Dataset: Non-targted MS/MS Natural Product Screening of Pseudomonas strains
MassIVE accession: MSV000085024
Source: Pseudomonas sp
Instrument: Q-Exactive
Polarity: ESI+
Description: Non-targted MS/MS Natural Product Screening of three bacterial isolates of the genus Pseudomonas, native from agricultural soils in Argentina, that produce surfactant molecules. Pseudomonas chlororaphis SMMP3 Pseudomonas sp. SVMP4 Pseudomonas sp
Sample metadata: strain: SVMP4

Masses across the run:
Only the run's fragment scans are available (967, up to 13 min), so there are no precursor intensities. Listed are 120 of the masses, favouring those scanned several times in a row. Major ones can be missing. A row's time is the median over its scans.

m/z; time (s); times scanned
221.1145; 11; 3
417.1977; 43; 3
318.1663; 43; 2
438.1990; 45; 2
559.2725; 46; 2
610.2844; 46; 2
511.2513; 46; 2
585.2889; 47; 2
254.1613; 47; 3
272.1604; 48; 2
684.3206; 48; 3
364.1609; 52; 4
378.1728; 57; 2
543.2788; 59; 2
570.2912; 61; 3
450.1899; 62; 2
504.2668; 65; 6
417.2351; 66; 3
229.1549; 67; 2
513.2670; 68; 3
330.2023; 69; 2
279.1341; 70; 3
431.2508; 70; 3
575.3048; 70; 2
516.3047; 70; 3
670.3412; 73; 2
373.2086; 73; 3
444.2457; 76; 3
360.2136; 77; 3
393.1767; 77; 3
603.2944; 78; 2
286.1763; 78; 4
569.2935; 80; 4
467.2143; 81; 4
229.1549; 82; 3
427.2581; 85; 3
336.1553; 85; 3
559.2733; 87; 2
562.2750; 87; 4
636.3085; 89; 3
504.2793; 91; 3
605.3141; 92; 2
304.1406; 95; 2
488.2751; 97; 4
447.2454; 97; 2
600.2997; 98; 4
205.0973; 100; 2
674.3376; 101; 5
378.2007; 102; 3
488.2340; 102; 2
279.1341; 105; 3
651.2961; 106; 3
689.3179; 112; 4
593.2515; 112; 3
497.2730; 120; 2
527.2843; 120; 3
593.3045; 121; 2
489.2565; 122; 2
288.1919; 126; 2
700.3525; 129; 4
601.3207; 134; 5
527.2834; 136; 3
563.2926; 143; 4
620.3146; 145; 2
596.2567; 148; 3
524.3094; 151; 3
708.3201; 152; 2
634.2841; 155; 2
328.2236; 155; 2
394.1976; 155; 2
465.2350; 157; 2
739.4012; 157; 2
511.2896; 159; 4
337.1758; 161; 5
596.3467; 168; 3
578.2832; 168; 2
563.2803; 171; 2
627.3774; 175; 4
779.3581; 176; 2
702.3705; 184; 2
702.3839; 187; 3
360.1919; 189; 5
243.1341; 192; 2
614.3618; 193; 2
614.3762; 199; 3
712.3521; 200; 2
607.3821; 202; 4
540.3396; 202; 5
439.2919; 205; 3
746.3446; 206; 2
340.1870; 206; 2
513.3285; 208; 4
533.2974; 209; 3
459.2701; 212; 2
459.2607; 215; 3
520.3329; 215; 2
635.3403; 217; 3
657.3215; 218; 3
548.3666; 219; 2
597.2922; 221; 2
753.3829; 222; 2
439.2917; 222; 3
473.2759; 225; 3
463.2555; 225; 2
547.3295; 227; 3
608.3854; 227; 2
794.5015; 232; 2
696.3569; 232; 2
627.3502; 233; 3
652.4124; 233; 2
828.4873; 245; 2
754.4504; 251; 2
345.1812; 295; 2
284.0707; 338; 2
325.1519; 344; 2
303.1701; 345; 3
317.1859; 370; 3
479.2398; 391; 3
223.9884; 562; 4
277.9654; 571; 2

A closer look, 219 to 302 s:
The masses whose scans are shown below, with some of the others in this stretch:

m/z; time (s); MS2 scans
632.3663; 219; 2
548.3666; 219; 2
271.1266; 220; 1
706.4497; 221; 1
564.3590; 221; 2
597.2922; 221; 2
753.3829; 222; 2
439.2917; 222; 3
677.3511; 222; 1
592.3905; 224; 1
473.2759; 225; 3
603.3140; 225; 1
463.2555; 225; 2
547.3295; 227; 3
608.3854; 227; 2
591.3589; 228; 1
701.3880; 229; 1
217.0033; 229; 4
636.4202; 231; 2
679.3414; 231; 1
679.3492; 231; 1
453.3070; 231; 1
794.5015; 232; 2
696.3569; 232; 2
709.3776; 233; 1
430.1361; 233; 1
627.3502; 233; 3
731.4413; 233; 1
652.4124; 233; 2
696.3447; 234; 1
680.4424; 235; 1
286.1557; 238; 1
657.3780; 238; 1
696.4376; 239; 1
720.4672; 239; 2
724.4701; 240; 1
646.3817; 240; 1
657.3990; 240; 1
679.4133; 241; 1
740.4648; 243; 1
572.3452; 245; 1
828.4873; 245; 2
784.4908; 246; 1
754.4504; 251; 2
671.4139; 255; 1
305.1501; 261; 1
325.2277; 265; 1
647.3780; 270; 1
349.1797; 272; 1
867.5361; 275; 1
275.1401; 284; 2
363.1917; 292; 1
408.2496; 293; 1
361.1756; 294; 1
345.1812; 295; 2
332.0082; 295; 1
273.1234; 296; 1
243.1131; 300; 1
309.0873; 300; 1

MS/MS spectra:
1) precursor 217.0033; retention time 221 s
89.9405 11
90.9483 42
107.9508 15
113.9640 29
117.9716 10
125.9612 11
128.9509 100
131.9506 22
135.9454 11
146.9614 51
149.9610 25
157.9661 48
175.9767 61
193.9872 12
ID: Likely inorganic or metal-containing ion.

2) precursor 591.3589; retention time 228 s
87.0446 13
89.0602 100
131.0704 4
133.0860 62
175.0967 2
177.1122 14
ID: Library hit: HO-PEG13-OH; C26H54O14; [M+H]+; OCCOCCOCCOCCOCCOCCOCCOCCOCCOCCOCCOCCOCCO. Stereochemistry is not determined.

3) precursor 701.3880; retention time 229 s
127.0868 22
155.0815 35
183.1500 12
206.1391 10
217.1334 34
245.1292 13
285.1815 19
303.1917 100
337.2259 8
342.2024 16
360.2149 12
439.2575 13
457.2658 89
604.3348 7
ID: Candidate ion formulas, none certain: C41H51F2N4O4+ 0.48; C38H52F3N4O5+ 0.36. Fragments with one fitting formula: 155.0815 C7H11N2O2+, 127.0868 C6H11N2O+.

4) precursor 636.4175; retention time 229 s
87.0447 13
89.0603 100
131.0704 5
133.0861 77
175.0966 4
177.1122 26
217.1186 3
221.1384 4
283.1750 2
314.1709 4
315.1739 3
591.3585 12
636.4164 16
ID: Peaks explained: 177.1122 C8H17O4+, 133.0861 C6H13O3+, 89.0603 C4H9O2+, 87.0447 C4H7O2+. C28H62NO14+; most likely C28H58O14 as [M+NH4]+. No structure assigned. Likely class: Organooxygen compounds.
Candidates for C28H58O14 [M+NH4]+, with the chance of each:
- CCOCCOCCOCCOCCOCCOCCOCCOCCOCCOCCOCCOCCOCCO 0.19
- OCCOCCOCCOCCOCCOCCOCCCCOCCOCCOCCOCCOCCOCCO (in silico) 0.13
- not listed 0.68

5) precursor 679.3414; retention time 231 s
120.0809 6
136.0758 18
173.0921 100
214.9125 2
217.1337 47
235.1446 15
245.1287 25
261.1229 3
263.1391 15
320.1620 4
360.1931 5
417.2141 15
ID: Candidate ion formulas, none certain: C32H52N2NaO12+ 0.14. Fragments with one fitting formula: 173.0921 C7H13N2O3+, 136.0758 C8H10NO+, 120.0809 C8H10N+. Commonly read as 136.0758 (tyrosine immonium), though other structures fit.

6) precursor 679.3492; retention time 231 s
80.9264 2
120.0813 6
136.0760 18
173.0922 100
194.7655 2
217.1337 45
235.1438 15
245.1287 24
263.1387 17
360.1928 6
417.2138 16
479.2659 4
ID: Fragments with one fitting formula: 173.0922 C7H13N2O3+, 136.0760 C8H10NO+, 120.0813 C8H10N+. Commonly read as 136.0760 (tyrosine immonium), though other structures fit.

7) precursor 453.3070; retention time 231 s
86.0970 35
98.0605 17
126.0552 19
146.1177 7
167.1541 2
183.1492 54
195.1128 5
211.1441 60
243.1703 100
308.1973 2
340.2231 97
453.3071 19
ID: Fragments: 340.2231 C17H30N3O4+, 243.1703 C12H23N2O3+. C23H41N4O5+; most likely C23H40N4O5 as [M+H]+. No structure assigned. Likely class: Polypeptides.

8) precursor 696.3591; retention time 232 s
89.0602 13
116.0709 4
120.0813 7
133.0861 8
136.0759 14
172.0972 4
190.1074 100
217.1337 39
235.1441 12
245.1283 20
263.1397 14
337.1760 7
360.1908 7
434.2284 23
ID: Fragments with one fitting formula: 136.0759 C8H10NO+, 133.0861 C6H13O3+, 120.0813 C8H10N+, 89.0602 C4H9O2+.

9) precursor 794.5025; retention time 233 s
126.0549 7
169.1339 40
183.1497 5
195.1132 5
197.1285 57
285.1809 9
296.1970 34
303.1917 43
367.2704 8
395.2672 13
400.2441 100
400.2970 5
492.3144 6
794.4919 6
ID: Fragments with one fitting formula: 169.1339 C9H17N2O+, 126.0549 C6H8NO2+.

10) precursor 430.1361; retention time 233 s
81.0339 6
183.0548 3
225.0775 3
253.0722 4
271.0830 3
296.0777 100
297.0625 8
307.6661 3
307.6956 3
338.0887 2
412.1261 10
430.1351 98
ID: Fragment formulas: 412.1261 C19H18N5O6+, 297.0625 C14H9N4O4+, 81.0339 C5H5O+. [M+H]+ of C19H19N5O7; best candidate, uncertain: O=c1[nH]c(=O)c2nc(-c3c[nH]c4ccccc34)c(=O)n(CC(O)C(O)C(O)CO)c2[nH]1. Likely class: Pteridines and derivatives.
Candidates for C19H19N5O7 [M+H]+, with the chance of each:
- O=c1[nH]c(=O)c2nc(-c3c[nH]c4ccccc34)c(=O)n(CC(O)C(O)C(O)CO)c2[nH]1 0.59
- not listed 0.41

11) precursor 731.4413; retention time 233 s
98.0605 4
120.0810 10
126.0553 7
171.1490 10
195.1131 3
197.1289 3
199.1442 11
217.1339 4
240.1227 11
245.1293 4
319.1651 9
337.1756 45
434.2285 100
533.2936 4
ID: Fragments with one fitting formula: 171.1490 C9H19N2O+, 126.0553 C6H8NO2+, 120.0810 C8H10N+.

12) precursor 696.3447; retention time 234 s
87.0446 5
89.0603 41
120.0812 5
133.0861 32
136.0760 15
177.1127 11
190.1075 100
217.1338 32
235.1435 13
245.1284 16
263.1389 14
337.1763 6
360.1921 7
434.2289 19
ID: Fragments with one fitting formula: 136.0760 C8H10NO+, 133.0861 C6H13O3+, 89.0603 C4H9O2+. Commonly read as 133.0861 (polyethylene glycol unit), 89.0603 (polyethylene glycol unit), though other structures fit.

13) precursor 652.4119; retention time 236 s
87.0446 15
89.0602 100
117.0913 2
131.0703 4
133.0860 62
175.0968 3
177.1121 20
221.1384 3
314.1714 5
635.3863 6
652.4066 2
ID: Tentative: HO-PEG14-OH (C28H58O15, [M+NH4]+), OCCOCCOCCOCCOCCOCCOCCOCCOCCOCCOCCOCCOCCOCCO, or a close isomer.

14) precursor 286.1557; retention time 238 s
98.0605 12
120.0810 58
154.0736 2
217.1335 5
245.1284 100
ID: Best ion formula, uncertain: C16H20N3O2+.

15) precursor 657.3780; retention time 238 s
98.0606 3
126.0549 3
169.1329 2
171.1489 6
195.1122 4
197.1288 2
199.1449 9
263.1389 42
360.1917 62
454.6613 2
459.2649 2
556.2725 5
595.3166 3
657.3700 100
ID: Fragments with one fitting formula: 171.1489 C9H19N2O+, 126.0549 C6H8NO2+, 98.0606 C5H8NO+.

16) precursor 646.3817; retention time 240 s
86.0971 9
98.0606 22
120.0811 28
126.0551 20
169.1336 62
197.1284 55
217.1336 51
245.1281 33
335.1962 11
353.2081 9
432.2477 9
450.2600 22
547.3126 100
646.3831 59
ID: Peaks explained: 547.3126 C28H43N4O7+, 169.1336 C9H17N2O+. Best ion formula, uncertain: C33H52N5O8+.

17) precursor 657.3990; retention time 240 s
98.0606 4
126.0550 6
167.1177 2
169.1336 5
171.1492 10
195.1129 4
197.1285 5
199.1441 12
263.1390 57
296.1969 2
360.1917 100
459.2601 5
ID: [M+H]+ of C34H52N6O7; probably CC(C)C(N)C(=O)NC(C(=O)NC(C(=O)N1CCCC1C(=O)N1CCCC1C(=O)NC(Cc1ccccc1)C(=O)O)C(C)C)C(C)C or a near isomer. Likely class: Polypeptides.

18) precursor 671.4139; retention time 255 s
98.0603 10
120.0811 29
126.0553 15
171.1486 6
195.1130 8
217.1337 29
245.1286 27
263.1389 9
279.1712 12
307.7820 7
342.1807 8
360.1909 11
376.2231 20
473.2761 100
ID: C35H55N6O7+; most likely C35H54N6O7 as [M+H]+. No structure assigned. Likely class: Polypeptides.
Candidates for C35H54N6O7 [M+H]+, with the chance of each:
- CC(C)CC(NC(=O)C(Cc1ccccc1)NC(=O)C1CCCN1C(=O)C1CCCN1C(=O)C(NC(=O)C(N)C(C)C)C(C)C)C(=O)O 0.47
- CCC(C)C(NC(=O)C(Cc1ccccc1)NC(=O)C1CCCN1C(=O)C1CCCN1C(=O)C(NC(=O)C(N)C(C)C)C(C)C)C(=O)O (in silico) 0.03
- not listed 0.50

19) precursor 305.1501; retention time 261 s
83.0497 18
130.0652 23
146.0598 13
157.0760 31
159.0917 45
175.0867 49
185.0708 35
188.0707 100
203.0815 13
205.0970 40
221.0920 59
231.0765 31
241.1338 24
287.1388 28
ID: C16H21N2O4+; most likely C16H20N2O4 as [M+H]+. No structure assigned. Likely class: Carboxylic acids and derivatives.

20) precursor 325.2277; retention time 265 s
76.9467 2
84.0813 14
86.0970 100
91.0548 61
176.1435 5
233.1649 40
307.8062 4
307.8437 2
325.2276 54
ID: Composition C21H29N2O+; not identified further. Likely class: Carboxylic acids and derivatives.

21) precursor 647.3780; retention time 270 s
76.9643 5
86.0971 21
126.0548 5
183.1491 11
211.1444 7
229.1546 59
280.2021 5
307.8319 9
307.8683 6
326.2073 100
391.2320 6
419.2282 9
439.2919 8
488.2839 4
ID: Peaks explained: 326.2073 C16H28N3O4+, 229.1546 C11H21N2O3+. C32H51N6O8+; most likely C32H50N6O8 as [M+H]+. No structure assigned. Likely class: Polypeptides.

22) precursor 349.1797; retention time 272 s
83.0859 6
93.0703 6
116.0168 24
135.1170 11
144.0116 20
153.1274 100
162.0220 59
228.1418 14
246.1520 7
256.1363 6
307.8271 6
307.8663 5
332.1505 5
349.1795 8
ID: Fragment formulas: 162.0220 C5H8NO3S+, 153.1274 C10H17O+, 144.0116 C5H6NO2S+, 116.0168 C4H6NOS+. C15H29N2O5S+; most likely C15H28N2O5S as [M+H]+. No structure assigned. Likely class: Carboxylic acids and derivatives.

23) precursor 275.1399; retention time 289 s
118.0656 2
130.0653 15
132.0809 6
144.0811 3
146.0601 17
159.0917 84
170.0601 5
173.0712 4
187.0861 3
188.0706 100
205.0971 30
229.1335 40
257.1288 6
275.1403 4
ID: C15H19N2O3+; most likely C15H18N2O3 as [M+H]+. No structure assigned. Likely class: Carboxylic acids and derivatives.
Candidates for C15H18N2O3 [M+H]+, with the chance of each:
- 3-(1H-indol-3-yl)-2-(2-methylpropanamido)propanoic acid, CC(C)C(=O)NC(Cc1c[nH]c2ccccc12)C(=O)O 0.07
- C4:0 N-Acyl Tryptophan, CCCC(=O)NC(Cc1c[nH]c2ccccc12)C(=O)O (in silico) 0.05
- not listed 0.88

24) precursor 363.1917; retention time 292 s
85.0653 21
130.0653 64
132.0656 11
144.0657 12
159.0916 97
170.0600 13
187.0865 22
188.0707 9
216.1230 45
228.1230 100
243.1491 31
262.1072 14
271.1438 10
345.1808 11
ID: C19H27N2O5+; most likely C19H26N2O5 as [M+H]+. No structure assigned. Likely class: Carboxylic acids and derivatives.

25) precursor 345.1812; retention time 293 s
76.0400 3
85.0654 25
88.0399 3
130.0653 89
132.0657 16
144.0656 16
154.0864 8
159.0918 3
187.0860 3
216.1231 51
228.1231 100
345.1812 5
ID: Elutes with scan 24, and together they fit one molecule, C19H26N2O5, as [M+H]+ there and [M+H-H2O]+ here. So this ion is probably C19H25N2O4+.

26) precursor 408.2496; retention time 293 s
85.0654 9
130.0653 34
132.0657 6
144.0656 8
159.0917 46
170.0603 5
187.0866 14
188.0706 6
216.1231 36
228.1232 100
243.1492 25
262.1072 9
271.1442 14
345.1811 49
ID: Candidate ion formulas, none certain: C21H34N3O5+ 0.71. The first would be C21H33N3O5 as [M+H]+. Fragments with one fitting formula: 159.0917 C10H11N2+, 144.0656 C6H10NO3+, 132.0657 C5H10NO3+, 130.0653 C9H8N+, 85.0654 C5H9O+. Commonly read as 159.0917 (tryptophan immonium), 130.0653 (indole methylene), though other structures fit.

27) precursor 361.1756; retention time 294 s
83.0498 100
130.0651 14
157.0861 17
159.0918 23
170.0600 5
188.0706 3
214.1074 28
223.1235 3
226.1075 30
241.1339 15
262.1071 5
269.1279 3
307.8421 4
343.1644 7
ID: Best ion formula, uncertain: C19H25N2O5+.

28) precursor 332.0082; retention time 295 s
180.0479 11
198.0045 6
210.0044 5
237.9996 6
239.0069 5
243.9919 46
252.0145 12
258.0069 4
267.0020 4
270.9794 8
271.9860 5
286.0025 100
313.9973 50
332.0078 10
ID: Assigned ions: 313.9973 C12H12NO3S3+, 286.0025 C11H12NO2S3+, 243.9919 C9H10NOS3+. C12H14NO4S3+; most likely C12H13NO4S3 as [M+H]+. No structure assigned. Likely class: Benzothiazines.

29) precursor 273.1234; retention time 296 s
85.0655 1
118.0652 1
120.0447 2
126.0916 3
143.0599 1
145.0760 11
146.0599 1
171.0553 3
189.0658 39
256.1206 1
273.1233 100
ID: C15H17N2O3+; most likely C15H16N2O3 as [M+H]+. No structure assigned.

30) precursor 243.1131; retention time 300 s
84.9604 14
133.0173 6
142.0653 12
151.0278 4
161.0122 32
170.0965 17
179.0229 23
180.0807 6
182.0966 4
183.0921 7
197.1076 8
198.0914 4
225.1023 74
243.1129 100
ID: Assigned product ions: 225.1023 C14H13N2O+, 170.0965 C12H12N+, 142.0653 C10H8N+. C14H15N2O2+; most likely C14H14N2O2 as [M+H]+. No structure assigned.

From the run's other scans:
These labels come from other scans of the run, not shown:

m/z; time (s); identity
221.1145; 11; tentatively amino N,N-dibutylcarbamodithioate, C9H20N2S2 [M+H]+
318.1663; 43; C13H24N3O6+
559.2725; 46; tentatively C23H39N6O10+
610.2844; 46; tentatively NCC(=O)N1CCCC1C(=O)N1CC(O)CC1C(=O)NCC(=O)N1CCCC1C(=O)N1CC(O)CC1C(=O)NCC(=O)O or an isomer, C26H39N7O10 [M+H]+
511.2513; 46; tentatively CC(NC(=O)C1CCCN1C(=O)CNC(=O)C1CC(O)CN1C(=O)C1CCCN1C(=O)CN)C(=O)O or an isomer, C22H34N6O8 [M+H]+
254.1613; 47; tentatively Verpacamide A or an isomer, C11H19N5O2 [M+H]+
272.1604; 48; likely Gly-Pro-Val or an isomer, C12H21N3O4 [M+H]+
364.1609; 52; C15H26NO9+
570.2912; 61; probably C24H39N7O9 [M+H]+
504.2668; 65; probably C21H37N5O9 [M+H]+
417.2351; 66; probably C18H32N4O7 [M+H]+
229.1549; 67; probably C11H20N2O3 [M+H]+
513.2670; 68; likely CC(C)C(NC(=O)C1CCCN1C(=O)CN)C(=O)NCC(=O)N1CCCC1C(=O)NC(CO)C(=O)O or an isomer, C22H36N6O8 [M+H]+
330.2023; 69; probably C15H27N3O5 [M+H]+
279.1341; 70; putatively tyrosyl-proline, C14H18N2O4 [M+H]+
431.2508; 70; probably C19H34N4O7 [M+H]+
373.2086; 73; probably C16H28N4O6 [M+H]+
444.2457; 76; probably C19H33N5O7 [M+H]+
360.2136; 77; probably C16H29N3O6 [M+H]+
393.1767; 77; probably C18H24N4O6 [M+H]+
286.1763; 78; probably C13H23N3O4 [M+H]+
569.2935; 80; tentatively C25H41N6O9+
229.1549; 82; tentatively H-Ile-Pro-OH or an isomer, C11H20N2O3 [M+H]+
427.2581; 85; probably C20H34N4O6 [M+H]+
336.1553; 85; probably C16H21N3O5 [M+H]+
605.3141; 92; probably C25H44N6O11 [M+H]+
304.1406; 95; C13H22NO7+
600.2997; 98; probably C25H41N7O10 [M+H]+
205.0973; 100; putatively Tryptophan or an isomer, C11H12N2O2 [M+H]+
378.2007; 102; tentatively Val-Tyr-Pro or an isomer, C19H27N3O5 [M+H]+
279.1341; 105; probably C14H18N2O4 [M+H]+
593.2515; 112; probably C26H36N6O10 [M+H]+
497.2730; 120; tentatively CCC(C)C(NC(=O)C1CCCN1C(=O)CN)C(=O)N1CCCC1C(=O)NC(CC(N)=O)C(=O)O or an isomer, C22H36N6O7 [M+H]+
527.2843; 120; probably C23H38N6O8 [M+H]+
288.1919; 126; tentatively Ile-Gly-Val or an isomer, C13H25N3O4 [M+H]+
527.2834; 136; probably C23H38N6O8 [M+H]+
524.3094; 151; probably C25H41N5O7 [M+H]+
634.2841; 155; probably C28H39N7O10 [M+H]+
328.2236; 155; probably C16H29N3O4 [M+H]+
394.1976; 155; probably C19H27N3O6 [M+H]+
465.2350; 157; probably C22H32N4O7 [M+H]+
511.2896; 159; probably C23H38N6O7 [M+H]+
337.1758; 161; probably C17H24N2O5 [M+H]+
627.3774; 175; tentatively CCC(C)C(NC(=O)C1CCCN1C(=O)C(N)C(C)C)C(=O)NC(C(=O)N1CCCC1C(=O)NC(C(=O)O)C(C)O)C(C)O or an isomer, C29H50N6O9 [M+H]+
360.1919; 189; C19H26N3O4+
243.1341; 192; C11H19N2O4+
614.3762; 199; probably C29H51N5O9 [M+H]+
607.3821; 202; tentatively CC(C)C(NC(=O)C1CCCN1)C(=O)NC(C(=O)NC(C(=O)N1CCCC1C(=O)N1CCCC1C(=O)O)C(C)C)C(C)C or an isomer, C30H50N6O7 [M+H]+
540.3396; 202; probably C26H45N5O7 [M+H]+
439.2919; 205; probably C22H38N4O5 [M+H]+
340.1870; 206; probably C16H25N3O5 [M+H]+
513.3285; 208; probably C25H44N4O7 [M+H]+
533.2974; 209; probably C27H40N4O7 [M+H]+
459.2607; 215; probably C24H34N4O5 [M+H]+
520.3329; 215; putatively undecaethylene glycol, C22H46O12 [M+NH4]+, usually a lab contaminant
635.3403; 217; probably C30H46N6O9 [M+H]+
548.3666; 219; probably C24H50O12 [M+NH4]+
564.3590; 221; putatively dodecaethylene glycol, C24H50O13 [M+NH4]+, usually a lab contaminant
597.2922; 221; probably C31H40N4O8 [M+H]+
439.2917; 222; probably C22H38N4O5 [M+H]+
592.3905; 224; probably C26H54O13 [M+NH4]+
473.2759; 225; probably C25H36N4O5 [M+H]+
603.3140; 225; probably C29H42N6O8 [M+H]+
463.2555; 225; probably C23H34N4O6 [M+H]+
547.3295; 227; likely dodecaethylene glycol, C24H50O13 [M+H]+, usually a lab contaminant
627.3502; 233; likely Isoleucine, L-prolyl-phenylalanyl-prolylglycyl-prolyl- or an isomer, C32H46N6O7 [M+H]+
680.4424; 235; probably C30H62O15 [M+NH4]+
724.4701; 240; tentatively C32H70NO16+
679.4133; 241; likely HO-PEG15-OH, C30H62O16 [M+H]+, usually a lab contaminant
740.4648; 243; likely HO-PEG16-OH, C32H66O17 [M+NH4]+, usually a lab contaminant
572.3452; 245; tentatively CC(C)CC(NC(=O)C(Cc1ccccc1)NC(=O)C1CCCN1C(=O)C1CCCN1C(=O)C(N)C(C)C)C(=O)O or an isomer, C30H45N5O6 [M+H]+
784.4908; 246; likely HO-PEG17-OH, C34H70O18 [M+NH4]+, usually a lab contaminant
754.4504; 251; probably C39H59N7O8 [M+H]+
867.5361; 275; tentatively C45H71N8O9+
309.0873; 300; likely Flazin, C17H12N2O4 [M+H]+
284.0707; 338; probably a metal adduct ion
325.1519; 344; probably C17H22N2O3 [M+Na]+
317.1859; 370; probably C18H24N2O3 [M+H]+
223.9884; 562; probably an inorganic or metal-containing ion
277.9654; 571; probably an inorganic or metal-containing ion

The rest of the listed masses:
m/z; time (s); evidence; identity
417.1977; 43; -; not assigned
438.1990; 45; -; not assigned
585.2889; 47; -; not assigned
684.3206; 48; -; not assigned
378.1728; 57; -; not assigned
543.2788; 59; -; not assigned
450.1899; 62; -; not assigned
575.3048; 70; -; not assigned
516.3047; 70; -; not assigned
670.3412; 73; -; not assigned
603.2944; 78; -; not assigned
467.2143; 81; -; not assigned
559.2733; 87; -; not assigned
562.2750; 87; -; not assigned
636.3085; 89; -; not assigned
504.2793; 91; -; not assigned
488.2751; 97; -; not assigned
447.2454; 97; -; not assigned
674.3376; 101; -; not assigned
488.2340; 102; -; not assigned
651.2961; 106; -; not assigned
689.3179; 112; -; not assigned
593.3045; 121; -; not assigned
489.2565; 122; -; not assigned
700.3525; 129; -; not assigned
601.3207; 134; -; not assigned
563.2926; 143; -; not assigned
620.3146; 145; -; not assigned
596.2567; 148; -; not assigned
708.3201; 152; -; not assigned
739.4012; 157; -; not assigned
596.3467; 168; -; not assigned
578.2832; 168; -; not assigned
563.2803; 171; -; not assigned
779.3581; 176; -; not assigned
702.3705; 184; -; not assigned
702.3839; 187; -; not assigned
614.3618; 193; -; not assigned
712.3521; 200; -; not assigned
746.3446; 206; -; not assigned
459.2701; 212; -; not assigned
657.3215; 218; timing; probably [M+Na]+ of the molecule that gives 635.3403 (C30H46N6O9)
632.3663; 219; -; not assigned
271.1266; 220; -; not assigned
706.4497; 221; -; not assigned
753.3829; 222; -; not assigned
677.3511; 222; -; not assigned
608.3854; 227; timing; probably [M+NH4]+ of the molecule that gives 591.3589 (putatively HO-PEG13-OH), usually a lab contaminant
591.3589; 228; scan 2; putatively HO-PEG13-OH, C26H54O14 [M+H]+, usually a lab contaminant
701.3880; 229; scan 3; not assigned
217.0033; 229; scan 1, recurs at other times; probably an inorganic or metal-containing ion (perhaps background, or a peak's tail)
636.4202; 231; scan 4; probably C28H58O14 [M+NH4]+
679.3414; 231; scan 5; not assigned
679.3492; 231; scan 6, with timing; probably [M+2Na-H]+ of the molecule that gives 652.4124 (tentatively HO-PEG14-OH or an isomer), usually a lab contaminant
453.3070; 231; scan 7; probably C23H40N4O5 [M+H]+
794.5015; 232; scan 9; not assigned
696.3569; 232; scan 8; not assigned
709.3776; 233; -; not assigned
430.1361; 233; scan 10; tentatively O=c1[nH]c(=O)c2nc(-c3c[nH]c4ccccc34)c(=O)n(CC(O)C(O)C(O)CO)c2[nH]1, C19H19N5O7 [M+H]+
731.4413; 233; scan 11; not assigned
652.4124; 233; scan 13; tentatively HO-PEG14-OH or an isomer, C28H58O15 [M+NH4]+, usually a lab contaminant
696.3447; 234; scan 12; not assigned
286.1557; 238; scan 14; tentatively C16H20N3O2+
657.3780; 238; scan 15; not assigned
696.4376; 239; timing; probably [M+NH4]+ of the molecule that gives 679.4133 (likely HO-PEG15-OH), usually a lab contaminant
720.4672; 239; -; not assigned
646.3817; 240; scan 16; tentatively C33H52N5O8+
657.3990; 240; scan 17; likely CC(C)C(N)C(=O)NC(C(=O)NC(C(=O)N1CCCC1C(=O)N1CCCC1C(=O)NC(Cc1ccccc1)C(=O)O)C(C)C)C(C)C or an isomer, C34H52N6O7 [M+H]+
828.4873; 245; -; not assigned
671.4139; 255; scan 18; probably C35H54N6O7 [M+H]+
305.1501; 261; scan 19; probably C16H20N2O4 [M+H]+
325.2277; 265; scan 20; C21H29N2O+
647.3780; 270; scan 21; probably C32H50N6O8 [M+H]+
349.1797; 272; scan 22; probably C15H28N2O5S [M+H]+
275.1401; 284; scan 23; probably C15H18N2O3 [M+H]+
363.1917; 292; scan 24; probably C19H26N2O5 [M+H]+
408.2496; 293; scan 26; not assigned
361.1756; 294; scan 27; tentatively C19H25N2O5+
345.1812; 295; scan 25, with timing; probably [M+H-H2O]+ of the molecule that gives 363.1917 (C19H26N2O5)
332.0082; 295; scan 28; probably C12H13NO4S3 [M+H]+
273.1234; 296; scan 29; probably C15H16N2O3 [M+H]+
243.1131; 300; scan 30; probably C14H14N2O2 [M+H]+
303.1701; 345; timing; probably [M+H]+ of the molecule that gives 325.1519 (C17H22N2O3)
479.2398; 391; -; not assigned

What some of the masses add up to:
- At 217 s, 2 masses probably come from one molecule, C30H46N6O9: 635.3403 [M+H]+ and 657.3215 [M+Na]+.
- At 228 s, 2 masses probably come from one molecule, putatively HO-PEG13-OH (C26H54O14), usually a lab contaminant: 591.3589 [M+H]+ and 608.3854 [M+NH4]+.
- At 233 s, 2 masses probably come from one molecule, tentatively HO-PEG14-OH or an isomer (C28H58O15), usually a lab contaminant: 652.4124 [M+NH4]+ and 679.3492 [M+2Na-H]+.
- At 241 s, 2 masses probably come from one molecule, likely HO-PEG15-OH (C30H62O16), usually a lab contaminant: 679.4133 [M+H]+ and 696.4376 [M+NH4]+.
- At 292 s, 2 masses probably come from one molecule, C19H26N2O5: 363.1917 [M+H]+ and 345.1812 [M+H-H2O]+.
- At 344 s, 2 masses probably come from one molecule, C17H22N2O3: 325.1519 [M+Na]+ and 303.1701 [M+H]+.